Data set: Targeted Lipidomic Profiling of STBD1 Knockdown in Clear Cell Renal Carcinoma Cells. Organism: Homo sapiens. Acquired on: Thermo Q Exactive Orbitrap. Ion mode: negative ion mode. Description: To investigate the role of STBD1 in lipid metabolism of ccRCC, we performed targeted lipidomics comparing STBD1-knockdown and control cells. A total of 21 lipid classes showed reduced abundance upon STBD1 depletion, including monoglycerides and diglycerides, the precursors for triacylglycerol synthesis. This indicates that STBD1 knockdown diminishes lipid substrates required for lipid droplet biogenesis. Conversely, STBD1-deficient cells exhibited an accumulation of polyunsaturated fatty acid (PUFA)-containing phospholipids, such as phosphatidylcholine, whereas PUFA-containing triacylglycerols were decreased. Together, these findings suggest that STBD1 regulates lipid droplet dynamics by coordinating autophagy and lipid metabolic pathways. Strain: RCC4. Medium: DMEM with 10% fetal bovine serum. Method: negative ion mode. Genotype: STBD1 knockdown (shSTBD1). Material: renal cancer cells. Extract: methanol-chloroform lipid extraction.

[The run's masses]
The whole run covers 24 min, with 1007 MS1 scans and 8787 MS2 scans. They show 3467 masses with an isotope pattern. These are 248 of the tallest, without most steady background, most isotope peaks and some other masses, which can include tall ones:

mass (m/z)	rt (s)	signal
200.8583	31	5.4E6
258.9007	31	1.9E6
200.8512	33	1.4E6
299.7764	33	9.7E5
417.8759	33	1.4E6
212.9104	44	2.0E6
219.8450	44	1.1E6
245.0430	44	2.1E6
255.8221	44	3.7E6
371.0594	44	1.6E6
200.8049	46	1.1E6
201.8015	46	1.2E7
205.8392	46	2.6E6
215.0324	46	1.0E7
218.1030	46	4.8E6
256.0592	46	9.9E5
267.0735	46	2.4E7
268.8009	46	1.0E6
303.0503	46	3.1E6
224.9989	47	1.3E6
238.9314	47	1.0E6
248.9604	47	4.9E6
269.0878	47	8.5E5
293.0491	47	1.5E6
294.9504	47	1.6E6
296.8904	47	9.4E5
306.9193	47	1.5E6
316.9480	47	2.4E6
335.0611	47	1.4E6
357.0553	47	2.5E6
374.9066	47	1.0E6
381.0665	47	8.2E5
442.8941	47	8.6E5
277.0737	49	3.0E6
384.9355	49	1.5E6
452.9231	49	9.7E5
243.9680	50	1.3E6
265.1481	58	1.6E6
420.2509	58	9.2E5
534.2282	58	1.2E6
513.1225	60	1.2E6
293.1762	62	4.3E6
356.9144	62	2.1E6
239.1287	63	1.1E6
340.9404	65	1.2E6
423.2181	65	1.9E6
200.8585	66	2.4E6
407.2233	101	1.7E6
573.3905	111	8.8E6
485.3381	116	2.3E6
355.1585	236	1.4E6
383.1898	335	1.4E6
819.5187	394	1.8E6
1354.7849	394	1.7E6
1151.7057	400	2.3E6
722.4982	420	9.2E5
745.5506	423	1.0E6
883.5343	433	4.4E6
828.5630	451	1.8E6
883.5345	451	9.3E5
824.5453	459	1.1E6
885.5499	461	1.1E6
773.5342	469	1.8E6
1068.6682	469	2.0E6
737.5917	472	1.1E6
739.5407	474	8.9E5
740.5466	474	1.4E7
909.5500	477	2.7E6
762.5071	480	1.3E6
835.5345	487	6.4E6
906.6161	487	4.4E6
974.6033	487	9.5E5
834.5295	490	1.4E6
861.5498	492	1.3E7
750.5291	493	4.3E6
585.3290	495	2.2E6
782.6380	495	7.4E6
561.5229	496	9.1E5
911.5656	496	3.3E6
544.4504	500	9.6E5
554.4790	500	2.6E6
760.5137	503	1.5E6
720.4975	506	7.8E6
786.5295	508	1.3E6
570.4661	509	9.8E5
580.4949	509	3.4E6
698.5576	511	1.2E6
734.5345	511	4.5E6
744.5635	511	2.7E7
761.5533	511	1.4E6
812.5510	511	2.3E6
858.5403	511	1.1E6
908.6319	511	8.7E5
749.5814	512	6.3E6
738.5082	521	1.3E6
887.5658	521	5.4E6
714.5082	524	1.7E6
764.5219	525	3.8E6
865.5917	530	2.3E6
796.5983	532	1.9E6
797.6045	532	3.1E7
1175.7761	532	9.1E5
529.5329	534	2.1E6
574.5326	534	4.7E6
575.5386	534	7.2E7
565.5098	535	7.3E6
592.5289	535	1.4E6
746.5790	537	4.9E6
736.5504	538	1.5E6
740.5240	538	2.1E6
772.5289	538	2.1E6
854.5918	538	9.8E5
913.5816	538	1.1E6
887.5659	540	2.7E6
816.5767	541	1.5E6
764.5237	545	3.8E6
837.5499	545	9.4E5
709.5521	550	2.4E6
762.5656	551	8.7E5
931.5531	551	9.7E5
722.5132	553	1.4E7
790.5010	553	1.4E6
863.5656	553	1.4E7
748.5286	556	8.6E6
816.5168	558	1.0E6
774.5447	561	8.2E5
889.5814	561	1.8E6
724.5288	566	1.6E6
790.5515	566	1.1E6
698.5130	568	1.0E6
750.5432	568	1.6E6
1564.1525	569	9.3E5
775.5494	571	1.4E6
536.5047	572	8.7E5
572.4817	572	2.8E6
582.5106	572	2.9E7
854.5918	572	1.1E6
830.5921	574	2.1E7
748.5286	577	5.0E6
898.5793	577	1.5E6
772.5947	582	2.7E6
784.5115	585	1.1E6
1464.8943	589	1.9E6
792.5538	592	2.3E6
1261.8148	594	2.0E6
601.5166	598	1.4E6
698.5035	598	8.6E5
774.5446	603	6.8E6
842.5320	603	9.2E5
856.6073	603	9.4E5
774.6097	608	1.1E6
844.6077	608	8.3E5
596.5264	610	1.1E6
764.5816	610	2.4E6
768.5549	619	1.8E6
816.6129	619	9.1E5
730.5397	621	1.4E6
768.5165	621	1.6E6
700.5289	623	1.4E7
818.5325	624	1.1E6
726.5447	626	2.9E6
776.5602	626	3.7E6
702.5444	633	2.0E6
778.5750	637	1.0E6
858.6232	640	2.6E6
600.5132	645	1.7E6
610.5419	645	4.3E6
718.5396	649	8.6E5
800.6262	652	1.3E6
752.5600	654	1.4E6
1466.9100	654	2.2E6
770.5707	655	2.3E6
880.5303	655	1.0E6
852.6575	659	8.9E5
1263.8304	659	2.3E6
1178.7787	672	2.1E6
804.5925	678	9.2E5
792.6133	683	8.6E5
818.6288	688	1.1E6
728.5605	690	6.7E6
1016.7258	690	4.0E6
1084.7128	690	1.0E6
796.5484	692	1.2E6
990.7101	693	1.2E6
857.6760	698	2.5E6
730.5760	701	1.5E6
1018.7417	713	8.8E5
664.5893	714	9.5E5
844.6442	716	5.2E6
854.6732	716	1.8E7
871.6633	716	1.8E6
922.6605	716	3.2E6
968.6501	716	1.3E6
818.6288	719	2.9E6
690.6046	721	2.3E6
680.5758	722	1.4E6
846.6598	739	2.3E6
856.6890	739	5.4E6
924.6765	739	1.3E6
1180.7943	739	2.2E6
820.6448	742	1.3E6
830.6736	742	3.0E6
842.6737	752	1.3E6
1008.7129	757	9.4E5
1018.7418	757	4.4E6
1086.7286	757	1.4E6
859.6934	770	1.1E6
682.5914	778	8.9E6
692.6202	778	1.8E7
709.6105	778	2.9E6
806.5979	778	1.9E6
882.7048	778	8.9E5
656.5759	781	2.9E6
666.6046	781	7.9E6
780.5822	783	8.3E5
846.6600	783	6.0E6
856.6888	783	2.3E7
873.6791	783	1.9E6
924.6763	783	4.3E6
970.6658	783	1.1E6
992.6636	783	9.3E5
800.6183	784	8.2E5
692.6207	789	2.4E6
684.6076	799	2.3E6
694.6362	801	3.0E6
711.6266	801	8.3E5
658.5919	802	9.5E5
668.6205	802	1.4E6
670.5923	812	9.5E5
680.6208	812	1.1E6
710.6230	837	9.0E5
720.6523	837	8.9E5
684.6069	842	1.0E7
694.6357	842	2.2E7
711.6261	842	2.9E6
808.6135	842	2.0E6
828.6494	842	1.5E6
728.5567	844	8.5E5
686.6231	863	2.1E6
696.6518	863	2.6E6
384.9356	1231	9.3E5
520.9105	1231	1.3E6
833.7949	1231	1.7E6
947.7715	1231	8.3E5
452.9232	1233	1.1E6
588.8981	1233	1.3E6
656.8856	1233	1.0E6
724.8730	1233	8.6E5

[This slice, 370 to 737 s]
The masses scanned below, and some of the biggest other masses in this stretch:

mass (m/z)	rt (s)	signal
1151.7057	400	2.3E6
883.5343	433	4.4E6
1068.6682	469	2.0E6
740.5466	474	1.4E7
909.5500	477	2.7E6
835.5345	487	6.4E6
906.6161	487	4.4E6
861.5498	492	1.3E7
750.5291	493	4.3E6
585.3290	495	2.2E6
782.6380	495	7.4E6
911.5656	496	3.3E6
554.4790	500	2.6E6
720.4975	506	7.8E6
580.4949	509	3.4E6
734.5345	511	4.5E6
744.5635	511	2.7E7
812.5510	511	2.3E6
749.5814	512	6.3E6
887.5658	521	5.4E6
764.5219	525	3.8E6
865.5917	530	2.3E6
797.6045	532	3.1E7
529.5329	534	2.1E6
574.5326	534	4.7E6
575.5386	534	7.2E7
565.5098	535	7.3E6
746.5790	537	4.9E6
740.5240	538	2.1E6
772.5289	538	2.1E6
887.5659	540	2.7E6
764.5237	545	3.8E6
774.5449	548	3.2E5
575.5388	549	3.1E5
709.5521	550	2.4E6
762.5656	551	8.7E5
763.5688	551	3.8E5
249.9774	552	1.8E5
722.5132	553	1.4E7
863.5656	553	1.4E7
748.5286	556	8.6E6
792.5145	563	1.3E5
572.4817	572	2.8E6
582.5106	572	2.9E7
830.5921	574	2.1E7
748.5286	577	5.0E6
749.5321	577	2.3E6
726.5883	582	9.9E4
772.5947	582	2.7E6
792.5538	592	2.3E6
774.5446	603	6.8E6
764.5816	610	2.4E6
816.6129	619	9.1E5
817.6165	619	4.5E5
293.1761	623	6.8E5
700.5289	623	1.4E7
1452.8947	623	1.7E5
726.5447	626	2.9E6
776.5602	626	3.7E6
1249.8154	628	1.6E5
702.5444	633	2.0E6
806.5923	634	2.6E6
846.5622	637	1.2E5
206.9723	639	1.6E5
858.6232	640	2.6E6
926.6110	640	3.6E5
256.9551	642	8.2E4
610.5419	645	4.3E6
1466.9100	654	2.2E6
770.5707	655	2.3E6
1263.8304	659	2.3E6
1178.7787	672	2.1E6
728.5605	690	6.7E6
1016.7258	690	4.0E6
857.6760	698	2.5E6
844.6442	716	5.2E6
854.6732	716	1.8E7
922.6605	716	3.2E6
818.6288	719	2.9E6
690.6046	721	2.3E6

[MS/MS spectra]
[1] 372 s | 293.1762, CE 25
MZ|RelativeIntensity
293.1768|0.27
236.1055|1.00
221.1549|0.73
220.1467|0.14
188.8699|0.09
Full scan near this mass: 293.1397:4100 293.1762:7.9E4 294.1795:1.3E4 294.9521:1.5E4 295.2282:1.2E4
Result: Likely formula C17H26O4 ([M-H]-, ion C17H25O4-).
Assigned peaks:
  m/z 220.1467 C14H20O2-•
  m/z 221.1549 C14H21O2-
  m/z 236.1055 C13H16O4-•
  m/z 293.1768 C17H25O4- (precursor)
Structure candidates for C17H26O4 [M-H]-, most likely first:
  CC(C)(C)C1=CC(O)(CCC(=O)O)C=C(C(C)(C)C)C1=O 0.37
  CCOC(=O)C1=CC(O)(C(C)(C)C)C(=O)C(C(C)(C)C)=C1 0.04
  (3,5-ditert-butyl-4-hydroxyphenyl) 3-hydroxypropanoate, CC(C)(C)c1cc(OC(=O)CCO)cc(C(C)(C)C)c1O 0.04
  something else 0.55

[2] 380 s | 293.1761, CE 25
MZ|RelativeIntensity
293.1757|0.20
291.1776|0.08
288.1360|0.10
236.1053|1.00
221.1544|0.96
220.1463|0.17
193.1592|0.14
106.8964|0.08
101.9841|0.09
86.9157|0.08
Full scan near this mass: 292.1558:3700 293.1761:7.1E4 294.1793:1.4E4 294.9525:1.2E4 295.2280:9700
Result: The ion is C17H25O4-.
Assigned peaks:
  m/z 193.1592 C13H21O-
  m/z 220.1463 C14H20O2-•
  m/z 221.1544 C14H21O2-
  m/z 236.1053 C13H16O4-•
  m/z 293.1757 C17H25O4- (precursor)

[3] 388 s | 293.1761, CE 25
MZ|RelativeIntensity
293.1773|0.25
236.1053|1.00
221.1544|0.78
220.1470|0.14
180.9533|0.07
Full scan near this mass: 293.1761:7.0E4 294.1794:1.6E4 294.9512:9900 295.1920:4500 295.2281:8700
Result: Likely formula C17H26O4 ([M-H]-, ion C17H25O4-).
Assigned peaks:
  m/z 220.1470 C14H20O2-•
  m/z 221.1544 C14H21O2-
  m/z 236.1053 C13H16O4-•
  m/z 293.1773 C17H25O4- (precursor)
Structure candidates for C17H26O4 [M-H]-, most likely first:
  CC(C)(C)C1=CC(O)(CCC(=O)O)C=C(C(C)(C)C)C1=O 0.37
  CCOC(=O)C1=CC(O)(C(C)(C)C)C(=O)C(C(C)(C)C)=C1 0.04
  (3,5-ditert-butyl-4-hydroxyphenyl) 3-hydroxypropanoate, CC(C)(C)c1cc(OC(=O)CCO)cc(C(C)(C)C)c1O 0.04
  something else 0.55

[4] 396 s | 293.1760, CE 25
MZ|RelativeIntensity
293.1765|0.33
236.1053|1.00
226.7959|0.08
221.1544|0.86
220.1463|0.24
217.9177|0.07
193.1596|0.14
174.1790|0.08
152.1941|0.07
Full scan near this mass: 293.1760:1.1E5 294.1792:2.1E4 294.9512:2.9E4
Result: The ion is C17H25O4-.
Assigned peaks:
  m/z 193.1596 C13H21O-
  m/z 220.1463 C14H20O2-•
  m/z 221.1544 C14H21O2-
  m/z 236.1053 C13H16O4-•
  m/z 293.1765 C17H25O4- (precursor)

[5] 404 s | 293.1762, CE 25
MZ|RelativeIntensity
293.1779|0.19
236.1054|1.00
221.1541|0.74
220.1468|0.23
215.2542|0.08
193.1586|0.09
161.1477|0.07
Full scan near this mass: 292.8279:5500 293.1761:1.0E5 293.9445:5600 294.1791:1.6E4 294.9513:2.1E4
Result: Likely formula C17H26O4 ([M-H]-, ion C17H25O4-).
Assigned peaks:
  m/z 220.1468 C14H20O2-•
  m/z 221.1541 C14H21O2-
  m/z 236.1054 C13H16O4-•
  m/z 293.1779 C17H25O4- (precursor)
Structure candidates for C17H26O4 [M-H]-, most likely first:
  CC(C)(C)C1=CC(O)(CCC(=O)O)C=C(C(C)(C)C)C1=O 0.36
  CCOC(=O)C1=CC(O)(C(C)(C)C)C(=O)C(C(C)(C)C)=C1 0.04
  (3,5-ditert-butyl-4-hydroxyphenyl) 3-hydroxypropanoate, CC(C)(C)c1cc(OC(=O)CCO)cc(C(C)(C)C)c1O 0.04
  something else 0.56

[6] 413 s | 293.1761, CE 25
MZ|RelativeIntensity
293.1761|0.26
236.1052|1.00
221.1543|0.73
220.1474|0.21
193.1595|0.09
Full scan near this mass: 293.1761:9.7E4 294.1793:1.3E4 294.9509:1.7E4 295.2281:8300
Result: Likely formula C17H26O4 ([M-H]-, ion C17H25O4-).
Assigned peaks:
  m/z 193.1595 C13H21O-
  m/z 220.1474 C14H20O2-•
  m/z 221.1543 C14H21O2-
  m/z 236.1052 C13H16O4-•
  m/z 293.1761 C17H25O4- (precursor)
Structure candidates for C17H26O4 [M-H]-, most likely first:
  CC(C)(C)C1=CC(O)(CCC(=O)O)C=C(C(C)(C)C)C1=O 0.37
  CCOC(=O)C1=CC(O)(C(C)(C)C)C(=O)C(C(C)(C)C)=C1 0.04
  (3,5-ditert-butyl-4-hydroxyphenyl) 3-hydroxypropanoate, CC(C)(C)c1cc(OC(=O)CCO)cc(C(C)(C)C)c1O 0.04
  something else 0.55

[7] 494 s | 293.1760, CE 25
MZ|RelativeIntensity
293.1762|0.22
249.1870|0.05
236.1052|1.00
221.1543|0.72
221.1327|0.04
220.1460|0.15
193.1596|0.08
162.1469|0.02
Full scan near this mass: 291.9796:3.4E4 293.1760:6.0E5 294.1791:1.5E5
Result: The ion is C17H25O4-.
Assigned peaks:
  m/z 193.1596 C13H21O-
  m/z 220.1460 C14H20O2-•
  m/z 221.1543 C14H21O2-
  m/z 236.1052 C13H16O4-•
  m/z 293.1762 C17H25O4- (precursor)

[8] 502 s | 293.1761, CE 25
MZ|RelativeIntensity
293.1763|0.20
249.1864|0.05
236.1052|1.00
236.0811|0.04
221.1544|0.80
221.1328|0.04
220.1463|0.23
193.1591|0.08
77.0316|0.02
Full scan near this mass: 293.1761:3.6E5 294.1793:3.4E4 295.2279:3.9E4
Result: The ion is C17H25O4-.
Assigned peaks:
  m/z 193.1591 C13H21O-
  m/z 220.1463 C14H20O2-•
  m/z 221.1328 C17H17-
  m/z 221.1544 C14H21O2-
  m/z 236.1052 C13H16O4-•
  m/z 249.1864 C16H25O2-
  m/z 293.1763 C17H25O4- (precursor)

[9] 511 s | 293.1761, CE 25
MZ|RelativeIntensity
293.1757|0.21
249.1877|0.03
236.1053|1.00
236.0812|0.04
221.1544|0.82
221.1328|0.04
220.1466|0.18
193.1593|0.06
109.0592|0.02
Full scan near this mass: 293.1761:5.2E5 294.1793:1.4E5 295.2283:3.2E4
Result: The ion is C17H25O4-.
Assigned peaks:
  m/z 193.1593 C13H21O-
  m/z 220.1466 C14H20O2-•
  m/z 221.1328 C17H17-
  m/z 221.1544 C14H21O2-
  m/z 236.1053 C13H16O4-•
  m/z 293.1757 C17H25O4- (precursor)

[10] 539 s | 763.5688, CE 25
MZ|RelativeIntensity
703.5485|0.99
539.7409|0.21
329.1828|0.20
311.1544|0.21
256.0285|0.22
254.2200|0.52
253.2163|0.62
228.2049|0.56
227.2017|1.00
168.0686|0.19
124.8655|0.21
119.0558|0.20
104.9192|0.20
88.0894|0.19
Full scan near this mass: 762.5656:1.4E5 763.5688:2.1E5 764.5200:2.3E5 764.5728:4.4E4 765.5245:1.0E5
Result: The ion is C41H81NO9P-. What was isolated is the M+1 isotope of that ion.

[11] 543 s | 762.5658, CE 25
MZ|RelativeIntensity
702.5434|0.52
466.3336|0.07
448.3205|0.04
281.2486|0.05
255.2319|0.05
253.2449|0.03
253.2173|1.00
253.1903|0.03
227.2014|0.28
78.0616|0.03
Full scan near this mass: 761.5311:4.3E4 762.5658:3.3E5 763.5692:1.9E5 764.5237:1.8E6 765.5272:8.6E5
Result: Tentatively the lipid PC O-32:1 (C40H80NO7P, [M+HCOO]-).
Assigned peaks:
  m/z 227.2014 C14H27O2-
  m/z 253.2173 C16H29O2-
  m/z 255.2319 C16H31O2-
  m/z 281.2486 C18H33O2-
  m/z 448.3205 C23H47NO5P-
  m/z 702.5434 C39H77NO7P-

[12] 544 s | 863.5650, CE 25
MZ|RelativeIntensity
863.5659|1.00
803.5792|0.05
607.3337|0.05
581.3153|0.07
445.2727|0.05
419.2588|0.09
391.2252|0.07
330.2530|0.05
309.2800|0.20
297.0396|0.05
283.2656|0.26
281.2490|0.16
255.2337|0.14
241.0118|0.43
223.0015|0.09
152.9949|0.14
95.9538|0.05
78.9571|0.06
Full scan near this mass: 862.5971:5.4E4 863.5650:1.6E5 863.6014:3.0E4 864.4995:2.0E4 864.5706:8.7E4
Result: Lipid: PI 36:1 (C45H85O13P, [M-H]-).
Assigned peaks:
  m/z 152.9949 C3H6O5P-
  m/z 223.0015 C6H8O7P-
  m/z 241.0118 C6H10O8P-
  m/z 255.2337 C16H31O2-
  m/z 281.2490 C18H33O2-
  m/z 297.0396 C16H9O6-
  m/z 309.2800 C20H37O2-
  m/z 391.2252 C19H36O6P-
  m/z 419.2588 C28H35O3-
  m/z 445.2727 C23H42O6P-
  m/z 863.5659 C45H84O13P- (precursor)

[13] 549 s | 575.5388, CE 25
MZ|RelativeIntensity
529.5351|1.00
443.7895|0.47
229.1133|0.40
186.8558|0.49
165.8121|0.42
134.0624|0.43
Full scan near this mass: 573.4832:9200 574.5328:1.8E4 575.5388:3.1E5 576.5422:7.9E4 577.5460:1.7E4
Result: Likely inorganic or metal-containing ion.

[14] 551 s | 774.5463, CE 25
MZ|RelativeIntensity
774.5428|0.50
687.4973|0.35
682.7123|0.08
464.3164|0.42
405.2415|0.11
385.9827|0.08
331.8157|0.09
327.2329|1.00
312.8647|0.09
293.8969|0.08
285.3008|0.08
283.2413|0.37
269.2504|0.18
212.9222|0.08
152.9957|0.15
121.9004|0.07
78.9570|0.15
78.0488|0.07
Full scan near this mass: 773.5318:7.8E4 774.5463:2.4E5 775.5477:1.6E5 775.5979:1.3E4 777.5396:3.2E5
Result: Tentatively the lipid PE O-40:7 (C45H78NO7P, [M-H]-). A better scan would help confirm this.
Assigned peaks:
  m/z 152.9957 C3H6O5P-
  m/z 327.2329 C22H31O2-
  m/z 405.2415 C20H38O6P-
  m/z 464.3164 C30H42NO3-
  m/z 774.5428 C45H77NO7P- (precursor)

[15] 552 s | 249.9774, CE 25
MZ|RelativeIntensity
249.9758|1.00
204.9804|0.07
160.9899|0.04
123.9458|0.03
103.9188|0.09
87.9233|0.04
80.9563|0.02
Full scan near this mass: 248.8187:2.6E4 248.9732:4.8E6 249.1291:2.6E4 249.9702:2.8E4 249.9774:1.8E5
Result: Likely inorganic or metal-containing ion.

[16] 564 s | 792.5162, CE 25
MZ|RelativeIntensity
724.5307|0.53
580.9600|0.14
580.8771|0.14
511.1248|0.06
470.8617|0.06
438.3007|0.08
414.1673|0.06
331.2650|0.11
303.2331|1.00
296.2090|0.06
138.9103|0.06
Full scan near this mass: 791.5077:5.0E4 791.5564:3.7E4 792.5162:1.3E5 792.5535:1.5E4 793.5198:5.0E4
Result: Tentative composition C42H76NNaO9P-. This ion alone may not settle the call.
Assigned peaks:
  m/z 303.2331 C20H31O2-
  m/z 331.2650 C22H35O2-

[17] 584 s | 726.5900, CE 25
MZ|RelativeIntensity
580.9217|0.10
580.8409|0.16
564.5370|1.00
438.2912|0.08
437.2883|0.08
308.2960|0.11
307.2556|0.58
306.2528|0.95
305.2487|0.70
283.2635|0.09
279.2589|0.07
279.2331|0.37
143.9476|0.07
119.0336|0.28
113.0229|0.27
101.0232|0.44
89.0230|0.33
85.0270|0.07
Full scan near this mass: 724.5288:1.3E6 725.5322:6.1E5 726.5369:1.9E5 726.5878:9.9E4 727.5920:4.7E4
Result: [M-H]- of HexCer 36:1;O2, C42H81NO8. The spectrum may be mixed.

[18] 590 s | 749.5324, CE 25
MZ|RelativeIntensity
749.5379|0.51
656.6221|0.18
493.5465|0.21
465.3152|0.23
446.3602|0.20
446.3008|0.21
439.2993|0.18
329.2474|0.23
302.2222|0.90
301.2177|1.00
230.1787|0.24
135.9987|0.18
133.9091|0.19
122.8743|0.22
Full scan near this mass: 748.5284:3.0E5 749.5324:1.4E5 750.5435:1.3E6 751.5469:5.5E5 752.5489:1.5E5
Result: The ion is C43H75NO7P-. What was isolated is the M+1 isotope of that ion.

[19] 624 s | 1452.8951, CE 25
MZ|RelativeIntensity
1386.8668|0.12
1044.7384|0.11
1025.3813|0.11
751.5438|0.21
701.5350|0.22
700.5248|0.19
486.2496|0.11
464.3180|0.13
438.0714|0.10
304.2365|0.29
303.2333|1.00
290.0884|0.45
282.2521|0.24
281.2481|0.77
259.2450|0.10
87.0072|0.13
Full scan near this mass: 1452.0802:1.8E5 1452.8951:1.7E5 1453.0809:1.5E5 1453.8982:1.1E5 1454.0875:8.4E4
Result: Likely formula C72H131N3O26 ([M-H]-, ion C72H130N3O26-).
Assigned peaks:
  m/z 281.2481 C18H33O2-
  m/z 290.0884 C11H16NO8-
  m/z 303.2333 C20H31O2-
  m/z 438.0714 C21H14N2O9-•
  m/z 464.3180 C30H42NO3-
  m/z 486.2496 C27H36NO7-
  m/z 1044.7384 C53H106NO18-
Structure candidates for C72H131N3O26 [M-H]-, most likely first:
  GM2 d18:1/23:0, CCCCCCCCCCCCCC=CC(O)C(COC1OC(CO)C(OC2OC(CO)C(OC3OC(CO)C(O)C(O)C3NC(C)=O)C(OC3(C(=O)O)CC(O)C(NC(C)=O)C(C(O)C(O)CO)O3)C2O)C(O)C1O)NC(=O)CCCCCCCCCCCCCCCCCCCCCC 0.23
  GM2 d20:1/21:0, CCCCCCCCCCCCCCCC=CC(O)C(COC1OC(CO)C(OC2OC(CO)C(OC3OC(CO)C(O)C(O)C3NC(C)=O)C(OC3(C(=O)O)CC(O)C(NC(C)=O)C(C(O)C(O)CO)O3)C2O)C(O)C1O)NC(=O)CCCCCCCCCCCCCCCCCCCC 0.04
  something else 0.73

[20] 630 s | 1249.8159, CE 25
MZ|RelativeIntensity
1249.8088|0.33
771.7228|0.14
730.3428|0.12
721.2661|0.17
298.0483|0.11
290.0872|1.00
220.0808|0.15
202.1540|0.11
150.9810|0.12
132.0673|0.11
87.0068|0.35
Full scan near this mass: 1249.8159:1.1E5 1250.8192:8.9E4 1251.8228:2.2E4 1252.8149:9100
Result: [M-H]- of C64H118N2O21; a weak lead is GM3 d18:1/23:0, CCCCCCCCCCCCCC=CC(O)C(COC1OC(CO)C(OC2OC(CO)C(O)C(OC3(C(=O)O)CC(O)C(NC(C)=O)C(C(O)C(O)CO)O3)C2O)C(O)C1O)NC(=O)CCCCCCCCCCCCCCCCCCCCCC or something close to it.
Assigned peaks:
  m/z 132.0673 C5H10NO3-
  m/z 290.0872 C11H16NO8-
  m/z 298.0483 C16H10O6-•
  m/z 730.3428 C35H54O16-•
  m/z 771.7228 C51H95O4-
  m/z 1249.8088 C64H117N2O21- (precursor)
Structure candidates for C64H118N2O21 [M-H]-, most likely first:
  GM3 d18:1/23:0, CCCCCCCCCCCCCC=CC(O)C(COC1OC(CO)C(OC2OC(CO)C(O)C(OC3(C(=O)O)CC(O)C(NC(C)=O)C(C(O)C(O)CO)O3)C2O)C(O)C1O)NC(=O)CCCCCCCCCCCCCCCCCCCCCC 0.42
  GM3 d20:1/21:0, CCCCCCCCCCCCCCCC=CC(O)C(COC1OC(CO)C(OC2OC(CO)C(O)C(OC3(C(=O)O)CC(O)C(NC(C)=O)C(C(O)C(O)CO)O3)C2O)C(O)C1O)NC(=O)CCCCCCCCCCCCCCCCCCCC 0.20
  something else 0.38

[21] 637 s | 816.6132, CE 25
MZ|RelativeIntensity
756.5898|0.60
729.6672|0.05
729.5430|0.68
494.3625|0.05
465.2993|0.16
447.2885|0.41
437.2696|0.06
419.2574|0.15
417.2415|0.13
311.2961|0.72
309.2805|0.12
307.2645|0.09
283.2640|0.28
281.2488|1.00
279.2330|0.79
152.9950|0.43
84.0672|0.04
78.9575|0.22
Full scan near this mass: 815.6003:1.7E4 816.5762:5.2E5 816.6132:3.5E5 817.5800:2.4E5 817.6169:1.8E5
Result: Likely formula C44H86NO7P ([M+HCOO]-, ion C45H87NO9P-). A better scan would help confirm this. The spectrum may be mixed.
Assigned peaks:
  m/z 152.9950 C3H6O5P-
  m/z 279.2330 C18H31O2-
  m/z 281.2488 C18H33O2-
  m/z 283.2640 C18H35O2-
  m/z 307.2645 C20H35O2-
  m/z 309.2805 C20H37O2-
  m/z 311.2961 C20H39O2-
  m/z 417.2415 C21H38O6P-
  m/z 419.2574 C21H40O6P-
  m/z 437.2696 C28H37O4-
  m/z 447.2885 C23H44O6P-
  m/z 465.2993 C23H46O7P-
  m/z 494.3625 C25H53NO6P-
  m/z 729.5430 C41H78O8P-
  m/z 756.5898 C43H83NO7P-

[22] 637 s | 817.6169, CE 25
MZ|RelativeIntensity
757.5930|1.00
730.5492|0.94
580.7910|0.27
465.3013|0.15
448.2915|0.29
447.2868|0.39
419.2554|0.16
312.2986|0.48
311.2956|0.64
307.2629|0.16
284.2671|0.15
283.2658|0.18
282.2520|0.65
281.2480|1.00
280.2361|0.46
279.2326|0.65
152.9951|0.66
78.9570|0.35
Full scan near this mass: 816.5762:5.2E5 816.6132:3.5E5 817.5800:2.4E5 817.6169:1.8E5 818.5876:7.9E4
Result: Tentative composition C45H87NO9P-. What was isolated is the M+1 isotope of that ion. The spectrum may be mixed.

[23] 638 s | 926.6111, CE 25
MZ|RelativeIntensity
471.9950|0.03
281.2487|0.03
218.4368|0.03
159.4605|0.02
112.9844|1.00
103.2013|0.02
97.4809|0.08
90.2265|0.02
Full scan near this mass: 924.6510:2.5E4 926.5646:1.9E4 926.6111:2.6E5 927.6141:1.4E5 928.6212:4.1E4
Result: The ion is C48H90NNaO12P-. This ion alone may not settle the call.

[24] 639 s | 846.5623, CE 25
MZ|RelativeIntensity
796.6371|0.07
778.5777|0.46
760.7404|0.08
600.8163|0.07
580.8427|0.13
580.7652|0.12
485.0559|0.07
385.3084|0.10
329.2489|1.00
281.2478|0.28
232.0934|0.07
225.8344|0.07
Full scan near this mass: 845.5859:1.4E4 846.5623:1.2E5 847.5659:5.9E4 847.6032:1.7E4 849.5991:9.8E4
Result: Tentatively the lipid PE O-40:5 (C45H82NO7P, [M-H+HCOONa]-). This ion alone may not settle the call.
Assigned peaks:
  m/z 281.2478 C18H33O2-
  m/z 329.2489 C22H33O2-
  m/z 385.3084 C24H42NaO2-

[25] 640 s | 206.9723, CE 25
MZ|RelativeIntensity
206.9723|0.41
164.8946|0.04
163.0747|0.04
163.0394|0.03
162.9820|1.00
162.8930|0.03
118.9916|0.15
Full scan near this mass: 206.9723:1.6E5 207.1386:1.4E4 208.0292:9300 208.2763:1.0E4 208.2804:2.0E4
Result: Likely inorganic or metal-containing ion. A better scan would help confirm this.

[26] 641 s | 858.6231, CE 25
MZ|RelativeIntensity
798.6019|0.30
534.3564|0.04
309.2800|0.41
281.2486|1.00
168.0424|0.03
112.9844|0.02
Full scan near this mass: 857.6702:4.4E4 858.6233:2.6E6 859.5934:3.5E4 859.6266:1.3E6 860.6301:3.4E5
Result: Fragments are those of a phosphatidylcholine. Mass fits PC 18:1_20:1, C46H88NO8P, as [M+HCOO]-.
Assigned peaks:
  m/z 281.2486 C18H33O2-
  m/z 309.2800 C20H37O2-
  m/z 534.3564 C27H53NO7P-
  m/z 798.6019 C45H85NO8P-

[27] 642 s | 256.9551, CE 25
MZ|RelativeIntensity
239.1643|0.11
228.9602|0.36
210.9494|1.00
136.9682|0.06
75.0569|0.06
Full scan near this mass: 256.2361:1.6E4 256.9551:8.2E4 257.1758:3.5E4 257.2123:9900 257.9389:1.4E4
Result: Likely inorganic or metal-containing ion.

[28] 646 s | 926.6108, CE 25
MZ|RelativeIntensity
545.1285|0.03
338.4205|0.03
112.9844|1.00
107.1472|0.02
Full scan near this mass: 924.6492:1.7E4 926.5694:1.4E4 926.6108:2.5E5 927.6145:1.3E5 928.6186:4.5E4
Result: Appears at about the same time as scan 26, and the two masses fit one molecule, C46H88NO8P, as [M+HCOO]- there and [M+HCOO+HCOONa]- here. The ion is then C48H90NNaO12P-.

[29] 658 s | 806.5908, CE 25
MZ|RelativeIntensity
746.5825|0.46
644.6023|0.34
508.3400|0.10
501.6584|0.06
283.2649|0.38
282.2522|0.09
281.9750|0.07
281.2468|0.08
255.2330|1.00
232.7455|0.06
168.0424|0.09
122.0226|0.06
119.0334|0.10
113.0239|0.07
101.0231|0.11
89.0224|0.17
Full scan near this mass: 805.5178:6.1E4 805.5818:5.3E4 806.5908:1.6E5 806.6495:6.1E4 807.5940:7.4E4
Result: Tentative composition C43H85NO10P-.
Assigned peaks:
  m/z 113.0239 C5H5O3-
  m/z 168.0424 C4H11NO4P-
  m/z 255.2330 C16H31O2-
  m/z 283.2649 C18H35O2-
  m/z 508.3400 C25H51NO7P-

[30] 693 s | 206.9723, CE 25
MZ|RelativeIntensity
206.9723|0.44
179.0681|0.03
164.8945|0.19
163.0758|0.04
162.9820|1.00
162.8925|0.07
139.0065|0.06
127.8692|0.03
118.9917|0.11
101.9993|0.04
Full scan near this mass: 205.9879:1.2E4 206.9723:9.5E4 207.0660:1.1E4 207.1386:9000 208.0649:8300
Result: Likely inorganic or metal-containing ion.

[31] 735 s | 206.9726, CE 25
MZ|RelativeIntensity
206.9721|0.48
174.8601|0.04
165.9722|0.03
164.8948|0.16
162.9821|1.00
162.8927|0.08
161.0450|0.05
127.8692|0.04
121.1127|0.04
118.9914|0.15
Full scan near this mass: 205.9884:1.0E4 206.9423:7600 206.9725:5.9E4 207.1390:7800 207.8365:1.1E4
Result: Likely inorganic or metal-containing ion.

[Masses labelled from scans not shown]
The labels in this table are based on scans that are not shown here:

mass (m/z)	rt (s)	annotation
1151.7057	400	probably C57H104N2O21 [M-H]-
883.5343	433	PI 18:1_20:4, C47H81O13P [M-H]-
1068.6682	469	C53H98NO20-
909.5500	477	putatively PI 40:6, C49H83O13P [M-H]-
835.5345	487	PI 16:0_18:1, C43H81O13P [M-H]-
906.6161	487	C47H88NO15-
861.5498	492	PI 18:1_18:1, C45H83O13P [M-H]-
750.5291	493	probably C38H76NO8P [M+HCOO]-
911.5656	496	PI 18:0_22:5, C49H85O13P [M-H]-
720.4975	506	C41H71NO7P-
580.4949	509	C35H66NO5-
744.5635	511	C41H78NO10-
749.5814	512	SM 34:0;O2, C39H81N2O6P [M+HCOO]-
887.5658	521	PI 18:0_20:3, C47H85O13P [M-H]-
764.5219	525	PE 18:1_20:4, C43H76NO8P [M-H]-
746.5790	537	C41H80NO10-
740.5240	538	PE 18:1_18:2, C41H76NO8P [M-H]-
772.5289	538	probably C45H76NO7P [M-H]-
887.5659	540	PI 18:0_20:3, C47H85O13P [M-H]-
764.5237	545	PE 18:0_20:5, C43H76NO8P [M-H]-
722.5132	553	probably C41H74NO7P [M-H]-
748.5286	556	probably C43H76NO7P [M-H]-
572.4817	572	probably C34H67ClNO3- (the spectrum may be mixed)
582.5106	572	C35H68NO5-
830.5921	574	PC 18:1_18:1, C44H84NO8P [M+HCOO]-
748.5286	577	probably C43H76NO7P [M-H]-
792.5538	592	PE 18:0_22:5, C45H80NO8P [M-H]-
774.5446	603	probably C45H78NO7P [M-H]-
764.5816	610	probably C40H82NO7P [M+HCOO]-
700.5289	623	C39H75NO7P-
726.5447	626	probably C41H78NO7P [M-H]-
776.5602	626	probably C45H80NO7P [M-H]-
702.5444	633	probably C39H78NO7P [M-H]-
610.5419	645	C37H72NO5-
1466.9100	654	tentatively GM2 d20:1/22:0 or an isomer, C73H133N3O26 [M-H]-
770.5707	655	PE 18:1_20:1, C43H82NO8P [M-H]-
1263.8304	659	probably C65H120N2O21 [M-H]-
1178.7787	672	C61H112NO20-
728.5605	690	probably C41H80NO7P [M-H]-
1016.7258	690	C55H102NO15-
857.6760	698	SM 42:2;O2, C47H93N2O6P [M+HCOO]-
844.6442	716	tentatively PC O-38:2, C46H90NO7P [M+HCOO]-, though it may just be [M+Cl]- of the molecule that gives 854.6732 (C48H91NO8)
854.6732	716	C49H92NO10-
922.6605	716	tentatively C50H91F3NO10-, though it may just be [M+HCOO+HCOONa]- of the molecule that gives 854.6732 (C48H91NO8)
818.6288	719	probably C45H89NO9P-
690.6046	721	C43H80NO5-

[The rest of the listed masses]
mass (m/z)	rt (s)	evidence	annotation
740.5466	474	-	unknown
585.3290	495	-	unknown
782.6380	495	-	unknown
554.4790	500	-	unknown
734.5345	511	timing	probably [M+Cl]- of the molecule that gives 744.5635 (C40H77NO8)
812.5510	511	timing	probably [M+HCOO+HCOONa]- of the molecule that gives 744.5635 (C40H77NO8)
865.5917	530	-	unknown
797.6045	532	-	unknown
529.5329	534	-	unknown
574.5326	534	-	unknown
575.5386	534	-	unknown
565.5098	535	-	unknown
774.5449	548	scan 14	tentatively PE O-40:7, C45H78NO7P [M-H]-
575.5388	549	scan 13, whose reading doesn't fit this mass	unknown
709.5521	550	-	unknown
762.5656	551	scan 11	tentatively PC O-32:1, C40H80NO7P [M+HCOO]-
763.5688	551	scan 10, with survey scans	probably an isotope peak of 762.5656
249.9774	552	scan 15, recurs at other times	probably an inorganic or metal-containing ion (perhaps background, or a peak's tail)
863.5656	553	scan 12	PI 36:1, C45H85O13P [M-H]-
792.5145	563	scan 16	tentatively C42H76NNaO9P-
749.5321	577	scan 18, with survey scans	probably an isotope peak of 748.5286
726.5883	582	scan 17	likely HexCer 36:1;O2, C42H81NO8 [M-H]- (the spectrum may be mixed)
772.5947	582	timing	probably [M+HCOO]- of the molecule that gives 726.5883 (likely HexCer 36:1;O2)
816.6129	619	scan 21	probably C44H86NO7P [M+HCOO]- (the spectrum may be mixed)
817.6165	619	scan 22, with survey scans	probably an isotope peak of 816.6129
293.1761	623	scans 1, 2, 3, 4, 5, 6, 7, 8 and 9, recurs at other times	probably C17H26O4 [M-H]- (perhaps background, or a peak's tail)
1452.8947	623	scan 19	probably C72H131N3O26 [M-H]-
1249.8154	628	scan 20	tentatively GM3 d18:1/23:0 or an isomer, C64H118N2O21 [M-H]-
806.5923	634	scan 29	tentatively C43H85NO10P-
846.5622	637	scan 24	tentatively PE O-40:5, C45H82NO7P [M-H+HCOONa]-
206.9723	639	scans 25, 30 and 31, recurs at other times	probably an inorganic or metal-containing ion (perhaps background, or a peak's tail)
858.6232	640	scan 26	PC 18:1_20:1, C46H88NO8P [M+HCOO]-
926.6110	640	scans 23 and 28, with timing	probably [M+HCOO+HCOONa]- of the molecule that gives 858.6232 (PC 18:1_20:1)
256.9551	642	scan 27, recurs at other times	probably an inorganic or metal-containing ion (perhaps background, or a peak's tail)

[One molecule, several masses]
- At 511 s, 3 masses probably come from one molecule, C40H77NO8: 744.5635 [M+HCOO]-, 734.5345 [M+Cl]- and 812.5510 [M+HCOO+HCOONa]-.
- At 582 s, 2 masses probably come from one molecule, likely HexCer 36:1;O2 (C42H81NO8): 726.5883 [M-H]- and 772.5947 [M+HCOO]-.
- At 640 s, 2 masses probably come from one molecule, PC 18:1_20:1 (C46H88NO8P): 858.6232 [M+HCOO]- and 926.6110 [M+HCOO+HCOONa]-.